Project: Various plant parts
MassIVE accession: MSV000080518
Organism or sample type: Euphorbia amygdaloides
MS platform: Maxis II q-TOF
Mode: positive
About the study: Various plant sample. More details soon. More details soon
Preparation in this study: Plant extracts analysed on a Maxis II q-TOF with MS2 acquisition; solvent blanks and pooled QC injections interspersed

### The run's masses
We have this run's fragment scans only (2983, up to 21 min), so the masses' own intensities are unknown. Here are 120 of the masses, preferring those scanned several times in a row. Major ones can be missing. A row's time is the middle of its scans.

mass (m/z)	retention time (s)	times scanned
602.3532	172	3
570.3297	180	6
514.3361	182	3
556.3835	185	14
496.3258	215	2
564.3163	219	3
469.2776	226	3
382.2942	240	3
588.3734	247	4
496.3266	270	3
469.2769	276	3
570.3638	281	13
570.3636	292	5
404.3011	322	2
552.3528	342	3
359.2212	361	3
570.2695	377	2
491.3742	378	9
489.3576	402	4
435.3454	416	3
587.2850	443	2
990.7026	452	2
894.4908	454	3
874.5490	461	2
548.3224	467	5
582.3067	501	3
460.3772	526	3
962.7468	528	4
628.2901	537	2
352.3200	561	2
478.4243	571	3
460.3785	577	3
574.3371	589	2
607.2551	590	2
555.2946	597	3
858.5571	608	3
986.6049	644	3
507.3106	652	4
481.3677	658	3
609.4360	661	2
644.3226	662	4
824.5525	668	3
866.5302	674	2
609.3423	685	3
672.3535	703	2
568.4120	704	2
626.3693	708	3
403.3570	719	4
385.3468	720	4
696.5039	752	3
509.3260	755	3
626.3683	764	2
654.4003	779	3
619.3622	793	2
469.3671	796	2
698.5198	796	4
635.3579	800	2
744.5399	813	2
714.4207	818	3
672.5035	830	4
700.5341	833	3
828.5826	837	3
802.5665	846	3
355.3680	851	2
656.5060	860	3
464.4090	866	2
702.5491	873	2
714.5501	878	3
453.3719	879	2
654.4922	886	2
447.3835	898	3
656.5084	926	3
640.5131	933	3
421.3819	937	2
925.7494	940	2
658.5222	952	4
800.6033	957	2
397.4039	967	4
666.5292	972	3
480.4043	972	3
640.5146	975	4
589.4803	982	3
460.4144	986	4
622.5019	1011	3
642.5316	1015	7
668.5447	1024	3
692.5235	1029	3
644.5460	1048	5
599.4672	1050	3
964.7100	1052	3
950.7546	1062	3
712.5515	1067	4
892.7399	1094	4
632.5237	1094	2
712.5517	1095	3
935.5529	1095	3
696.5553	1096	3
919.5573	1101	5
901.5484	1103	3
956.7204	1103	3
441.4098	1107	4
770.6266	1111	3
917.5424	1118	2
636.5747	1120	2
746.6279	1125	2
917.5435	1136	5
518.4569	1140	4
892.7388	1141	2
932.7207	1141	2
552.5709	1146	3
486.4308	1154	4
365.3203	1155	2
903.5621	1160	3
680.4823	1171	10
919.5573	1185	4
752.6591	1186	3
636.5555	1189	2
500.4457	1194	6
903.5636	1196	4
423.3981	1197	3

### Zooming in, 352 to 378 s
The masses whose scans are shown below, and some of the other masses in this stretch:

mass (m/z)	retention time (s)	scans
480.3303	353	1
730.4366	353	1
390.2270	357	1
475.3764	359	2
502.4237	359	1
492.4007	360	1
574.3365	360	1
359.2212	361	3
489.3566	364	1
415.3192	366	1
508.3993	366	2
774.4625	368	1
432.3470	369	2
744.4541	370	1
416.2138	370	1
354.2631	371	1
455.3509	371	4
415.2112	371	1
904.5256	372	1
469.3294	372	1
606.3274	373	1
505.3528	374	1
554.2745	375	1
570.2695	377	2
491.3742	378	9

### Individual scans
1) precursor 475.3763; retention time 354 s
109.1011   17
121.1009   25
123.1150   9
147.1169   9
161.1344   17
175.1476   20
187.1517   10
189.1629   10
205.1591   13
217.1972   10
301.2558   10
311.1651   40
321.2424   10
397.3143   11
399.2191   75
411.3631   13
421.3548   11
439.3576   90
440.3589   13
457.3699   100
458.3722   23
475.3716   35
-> Ion formula probably C30H51O4+. Another ion of the same compound would help confirm this.

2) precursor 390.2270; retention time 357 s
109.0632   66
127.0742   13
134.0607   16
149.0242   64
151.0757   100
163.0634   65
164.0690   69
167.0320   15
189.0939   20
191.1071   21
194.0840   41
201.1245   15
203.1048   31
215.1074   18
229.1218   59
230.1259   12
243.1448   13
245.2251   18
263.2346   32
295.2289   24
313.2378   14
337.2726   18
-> Ion formula probably C22H32NO5+.

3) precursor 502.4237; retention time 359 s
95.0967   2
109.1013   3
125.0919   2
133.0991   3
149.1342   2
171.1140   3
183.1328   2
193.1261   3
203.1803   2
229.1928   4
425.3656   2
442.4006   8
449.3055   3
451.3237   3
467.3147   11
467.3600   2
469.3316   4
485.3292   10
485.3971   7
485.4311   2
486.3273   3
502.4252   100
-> Mass differences fit NH3 to 485.3971, C2H4O2 to 442.4006. By mass alone: 109.1013 C8H13+.

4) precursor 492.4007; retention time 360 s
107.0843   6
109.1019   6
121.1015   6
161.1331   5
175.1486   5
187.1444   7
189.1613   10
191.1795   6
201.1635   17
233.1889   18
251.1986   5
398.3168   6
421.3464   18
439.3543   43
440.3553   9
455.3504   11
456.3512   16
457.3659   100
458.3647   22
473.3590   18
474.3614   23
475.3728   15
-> Mass differences fit NH3 to 475.3728. By mass alone: 107.0843 C8H11+.

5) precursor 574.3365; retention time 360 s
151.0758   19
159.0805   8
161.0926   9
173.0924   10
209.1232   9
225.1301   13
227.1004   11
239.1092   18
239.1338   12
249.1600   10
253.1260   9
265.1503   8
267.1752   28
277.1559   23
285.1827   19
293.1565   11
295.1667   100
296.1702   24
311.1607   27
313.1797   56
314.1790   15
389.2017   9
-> The ion is C32H48NO8+.
Assigned peaks:
- 159.0805 C11H11O+
- 253.1260 C10H21O7+
- 277.1559 C20H21O+
- 285.1827 C19H25O2+
- 293.1565 C13H25O7+
- 295.1667 C20H23O2+
- 313.1797 C23H23N+•
- 314.1790 C12H28NO8+

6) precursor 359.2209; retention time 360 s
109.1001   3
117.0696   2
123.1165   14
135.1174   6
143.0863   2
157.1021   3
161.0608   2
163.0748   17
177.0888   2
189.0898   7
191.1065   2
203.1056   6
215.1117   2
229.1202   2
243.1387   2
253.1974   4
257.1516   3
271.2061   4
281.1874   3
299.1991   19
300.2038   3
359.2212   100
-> Likely formula C22H30O4 ([M+H]+, ion C22H31O4+).
Assigned peaks:
- 109.1001 C8H13+
- 117.0696 C9H9+
- 123.1165 C9H15+
- 163.0748 C10H11O2+
- 189.0898 C12H13O2+
- 191.1065 C12H15O2+
- 203.1056 C13H15O2+
- 229.1202 C15H17O2+
- 257.1516 C17H21O2+
- 281.1874 C20H25O+ (C2H6O3 lost)
- 299.1991 C20H27O2+ (C2H4O2 lost)
- 359.2212 C22H31O4+ precursor
Ranked candidates:
- CC(=O)OC1CC2C(C)C3=CC(=O)OC3=CC2C2(C)CCCC(C)(C)C12 as [M+H]+, p=10%
- CC(=O)OC1CCC2(C)C3CC4OC(=O)C(C)=C4C=C3CCC2C1(C)C as [M+H]+, p=5%
- CC(=O)OCC1(C)CCCC2(C)C3CC4(O)OC(=O)C=C4C(C)C3CCC12 as [M+H-H2O]+, p=3%
- none of these, p=82%

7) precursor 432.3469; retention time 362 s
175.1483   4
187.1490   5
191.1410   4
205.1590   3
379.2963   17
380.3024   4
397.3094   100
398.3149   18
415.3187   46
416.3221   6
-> Likely formula C27H42O3 ([M+NH4]+, ion C27H46NO3+). Class: Steroids and steroid derivatives.
Assigned peaks:
- 379.2963 C27H39O+ (2 H2O + NH3 lost)
- 397.3094 C27H41O2+ (H2O + NH3 lost)
- 415.3187 C27H43O3+ (NH3 lost)

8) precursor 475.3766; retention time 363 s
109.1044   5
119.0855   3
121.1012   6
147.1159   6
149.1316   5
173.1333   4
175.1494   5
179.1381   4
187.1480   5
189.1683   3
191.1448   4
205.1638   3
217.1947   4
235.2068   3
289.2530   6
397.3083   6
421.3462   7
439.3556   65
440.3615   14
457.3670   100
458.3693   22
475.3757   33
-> The ion is C30H51O4+.
Assigned peaks:
- 147.1159 C11H15+
- 149.1316 C11H17+
- 187.1480 C14H19+
- 397.3083 C27H41O2+
- 421.3462 C30H45O+ (3 H2O lost)
- 439.3556 C30H47O2+ (2 H2O lost)
- 457.3670 C30H49O3+ (H2O lost)
- 475.3757 C30H51O4+ precursor

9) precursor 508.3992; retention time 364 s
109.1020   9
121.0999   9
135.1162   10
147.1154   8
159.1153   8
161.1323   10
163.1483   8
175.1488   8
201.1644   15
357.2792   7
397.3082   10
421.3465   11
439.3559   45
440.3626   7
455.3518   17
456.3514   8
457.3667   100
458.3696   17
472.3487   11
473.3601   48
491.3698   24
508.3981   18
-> Likely formula C30H50O5 ([M+NH4]+, ion C30H54NO5+).

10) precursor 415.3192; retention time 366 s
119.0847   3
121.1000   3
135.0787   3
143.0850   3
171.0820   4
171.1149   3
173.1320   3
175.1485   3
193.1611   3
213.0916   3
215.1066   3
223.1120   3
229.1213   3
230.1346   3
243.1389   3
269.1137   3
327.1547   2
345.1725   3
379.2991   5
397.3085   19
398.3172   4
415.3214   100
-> Mass differences fit H2O to 397.3085. Candidate ion formulas, none certain: C27H43O3+ 0.95. Under C27H43O3+: assigned ions: 397.3085 C27H41O2+, 379.2991 C27H39O+, 229.1213 C15H17O2+, 173.1320 C13H17+, 171.1149 C13H15+, 143.0850 C11H11+, 119.0847 C9H11+.

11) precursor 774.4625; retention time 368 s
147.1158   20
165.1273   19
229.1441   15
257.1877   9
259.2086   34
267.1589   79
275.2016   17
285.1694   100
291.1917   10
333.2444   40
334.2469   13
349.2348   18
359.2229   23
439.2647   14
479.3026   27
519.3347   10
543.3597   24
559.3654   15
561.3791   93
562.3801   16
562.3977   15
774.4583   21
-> By mass alone: 147.1158 C11H15+.

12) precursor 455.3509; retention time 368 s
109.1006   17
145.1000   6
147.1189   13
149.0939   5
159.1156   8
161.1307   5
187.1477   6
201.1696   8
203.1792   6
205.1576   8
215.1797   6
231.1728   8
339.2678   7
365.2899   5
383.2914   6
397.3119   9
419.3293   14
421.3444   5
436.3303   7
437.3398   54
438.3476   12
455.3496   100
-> The ion is C30H47O3+.
Assigned peaks:
- 109.1006 C8H13+
- 145.1000 C11H13+
- 159.1156 C12H15+
- 187.1477 C14H19+
- 203.1792 C15H23+
- 205.1576 C14H21O+
- 231.1728 C16H23O+
- 339.2678 C24H35O+
- 383.2914 C26H39O2+ (C4H8O lost)
- 419.3293 C30H43O+ (2 H2O lost)
- 436.3303 C30H44O2+•
- 437.3398 C30H45O2+ (H2O lost)
- 438.3476 C30H46O2+•
- 455.3496 C30H47O3+ precursor

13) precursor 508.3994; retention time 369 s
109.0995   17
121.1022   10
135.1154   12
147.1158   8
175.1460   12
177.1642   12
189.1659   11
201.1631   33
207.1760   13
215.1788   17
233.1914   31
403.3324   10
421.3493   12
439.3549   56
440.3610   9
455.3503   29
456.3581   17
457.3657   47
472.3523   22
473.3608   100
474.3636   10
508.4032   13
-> Likely formula C30H50O5 ([M+NH4]+, ion C30H54NO5+).
Assigned peaks:
- 135.1154 C10H15+
- 147.1158 C11H15+
- 201.1631 C15H21+
- 215.1788 C16H23+
- 455.3503 C30H47O3+ (2 H2O + NH3 lost)
- 456.3581 C30H48O3+•
- 472.3523 C30H48O4+•
- 473.3608 C30H49O4+ (H2O + NH3 lost)

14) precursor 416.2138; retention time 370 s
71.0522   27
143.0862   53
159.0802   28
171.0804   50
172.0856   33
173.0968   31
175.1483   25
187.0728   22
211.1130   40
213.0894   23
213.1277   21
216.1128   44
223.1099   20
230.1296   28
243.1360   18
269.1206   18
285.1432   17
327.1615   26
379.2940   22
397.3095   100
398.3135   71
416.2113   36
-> Ion formula probably C24H31O6+. The selected precursor is its M+1 isotope peak.

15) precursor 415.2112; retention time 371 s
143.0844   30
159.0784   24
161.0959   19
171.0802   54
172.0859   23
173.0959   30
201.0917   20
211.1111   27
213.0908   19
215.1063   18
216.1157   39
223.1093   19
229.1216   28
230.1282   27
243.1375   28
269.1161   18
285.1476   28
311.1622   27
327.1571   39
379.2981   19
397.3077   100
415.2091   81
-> Ion formula probably C24H31O6+.
Assigned peaks:
- 143.0844 C11H11+
- 161.0959 C11H13O+
- 171.0802 C12H11O+
- 173.0959 C12H13O+
- 211.1111 C15H15O+
- 213.0908 C14H13O2+
- 215.1063 C14H15O2+
- 229.1216 C15H17O2+
- 230.1282 C15H18O2+•
- 243.1375 C16H19O2+
- 269.1161 C17H17O3+
- 285.1476 C18H21O3+
- 311.1622 C20H23O3+
- 327.1571 C20H23O4+ (C4H8O2 lost)
- 415.2091 C24H31O6+ precursor

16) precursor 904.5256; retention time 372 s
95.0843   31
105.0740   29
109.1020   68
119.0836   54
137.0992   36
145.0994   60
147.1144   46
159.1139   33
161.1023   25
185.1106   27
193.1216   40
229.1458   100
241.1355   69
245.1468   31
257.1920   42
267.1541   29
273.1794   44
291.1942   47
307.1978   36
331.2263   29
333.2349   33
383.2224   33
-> Ion formula probably C45H78NO17+.

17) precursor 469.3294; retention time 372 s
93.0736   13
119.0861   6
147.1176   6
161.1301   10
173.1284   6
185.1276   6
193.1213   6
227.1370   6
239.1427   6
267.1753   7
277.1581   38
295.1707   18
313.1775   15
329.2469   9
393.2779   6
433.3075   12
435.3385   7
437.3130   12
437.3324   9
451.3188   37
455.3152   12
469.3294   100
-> Ion formula probably C30H45O4+.

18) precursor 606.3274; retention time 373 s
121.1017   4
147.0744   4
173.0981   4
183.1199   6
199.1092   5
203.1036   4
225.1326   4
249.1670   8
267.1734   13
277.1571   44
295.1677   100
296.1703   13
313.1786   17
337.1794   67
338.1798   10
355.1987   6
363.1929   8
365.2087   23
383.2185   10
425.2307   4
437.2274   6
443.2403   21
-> Ion formula probably C32H48NO10+.
Assigned peaks:
- 225.1326 C9H21O6+
- 267.1734 C19H23O+
- 277.1571 C20H21O+
- 295.1677 C20H23O2+
- 313.1786 C20H25O3+
- 337.1794 C22H25O3+
- 365.2087 C24H29O3+
- 383.2185 C24H31O4+
- 425.2307 C26H33O5+
- 443.2403 C26H35O6+
Ranked candidates for C32H44O10 [M+NH4]+:
- CC(=O)OC1C(C)=CC23OC2(CC(C)C3OC(C)=O)C(=O)C(C)C(OC(C)=O)C2C(C1OC(=O)C1(C)CC1C)C2(C)C, p=7%
- CC(=O)OC1C(C)=CC23OC2(CC(C)C3OC(=O)C2(C)CC2C)C(=O)C(C)C(OC(C)=O)C2C(C1OC(C)=O)C2(C)C, p=5%
- none of these, p=88%

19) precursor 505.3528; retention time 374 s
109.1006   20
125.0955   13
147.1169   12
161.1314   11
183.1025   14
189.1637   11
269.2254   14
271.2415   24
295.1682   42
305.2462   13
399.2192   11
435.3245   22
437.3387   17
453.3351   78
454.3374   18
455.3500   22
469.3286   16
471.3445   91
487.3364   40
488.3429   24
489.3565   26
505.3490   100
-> Ion formula probably C30H49O6+.

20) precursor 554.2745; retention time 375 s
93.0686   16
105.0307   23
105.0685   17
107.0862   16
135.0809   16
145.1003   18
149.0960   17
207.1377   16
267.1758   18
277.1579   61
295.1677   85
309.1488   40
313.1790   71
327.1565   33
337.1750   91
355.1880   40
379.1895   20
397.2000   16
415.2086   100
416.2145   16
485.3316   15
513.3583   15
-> Likely formula C31H36O8 ([M+NH4]+, ion C31H40NO8+).
Assigned peaks:
- 93.0686 C7H9+
- 105.0685 C8H9+
- 145.1003 C11H13+
- 149.0960 C10H13O+
- 207.1377 C13H19O2+
- 277.1579 C20H21O+
- 295.1677 C20H23O2+
- 313.1790 C20H25O3+
- 327.1565 C20H23O4+
- 355.1880 C22H27O4+
- 379.1895 C24H27O4+
- 397.2000 C24H29O5+
- 415.2086 C24H31O6+

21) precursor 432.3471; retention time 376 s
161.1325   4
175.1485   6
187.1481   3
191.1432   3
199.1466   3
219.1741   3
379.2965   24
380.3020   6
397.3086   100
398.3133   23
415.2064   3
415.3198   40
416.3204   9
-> Likely formula C27H42O3 ([M+NH4]+, ion C27H46NO3+). Class: Steroids and steroid derivatives.
Assigned peaks:
- 379.2965 C27H39O+ (2 H2O + NH3 lost)
- 397.3086 C27H41O2+ (H2O + NH3 lost)
- 415.3198 C27H43O3+ (NH3 lost)

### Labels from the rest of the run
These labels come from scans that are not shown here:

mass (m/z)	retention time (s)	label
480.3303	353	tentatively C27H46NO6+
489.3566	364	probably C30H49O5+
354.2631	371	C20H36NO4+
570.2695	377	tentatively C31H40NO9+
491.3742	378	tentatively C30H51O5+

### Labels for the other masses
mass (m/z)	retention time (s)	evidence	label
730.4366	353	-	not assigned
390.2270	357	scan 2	tentatively C22H32NO5+
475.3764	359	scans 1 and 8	tentatively C30H51O4+
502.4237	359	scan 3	not assigned
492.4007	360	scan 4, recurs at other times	not assigned (perhaps background, or a peak's tail)
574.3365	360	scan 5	C32H48NO8+
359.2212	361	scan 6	probably C22H30O4 [M+H]+
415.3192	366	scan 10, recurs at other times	not assigned (perhaps background, or a peak's tail)
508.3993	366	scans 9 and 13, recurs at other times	probably C30H50O5 [M+NH4]+ (perhaps background, or a peak's tail)
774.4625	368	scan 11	not assigned
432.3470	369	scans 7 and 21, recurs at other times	probably C27H42O3 [M+NH4]+ (perhaps background, or a peak's tail)
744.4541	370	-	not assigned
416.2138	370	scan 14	perhaps an isotope peak of C24H31O6+
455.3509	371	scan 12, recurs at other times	C30H47O3+ (perhaps background, or a peak's tail)
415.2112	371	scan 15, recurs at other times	tentatively C24H31O6+ (perhaps background, or a peak's tail)
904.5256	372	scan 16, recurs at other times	tentatively C45H78NO17+ (perhaps background, or a peak's tail)
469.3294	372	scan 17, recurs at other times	tentatively C30H45O4+ (perhaps background, or a peak's tail)
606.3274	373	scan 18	tentatively C32H48NO10+
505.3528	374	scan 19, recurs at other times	tentatively C30H49O6+ (perhaps background, or a peak's tail)
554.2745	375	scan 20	probably C31H36O8 [M+NH4]+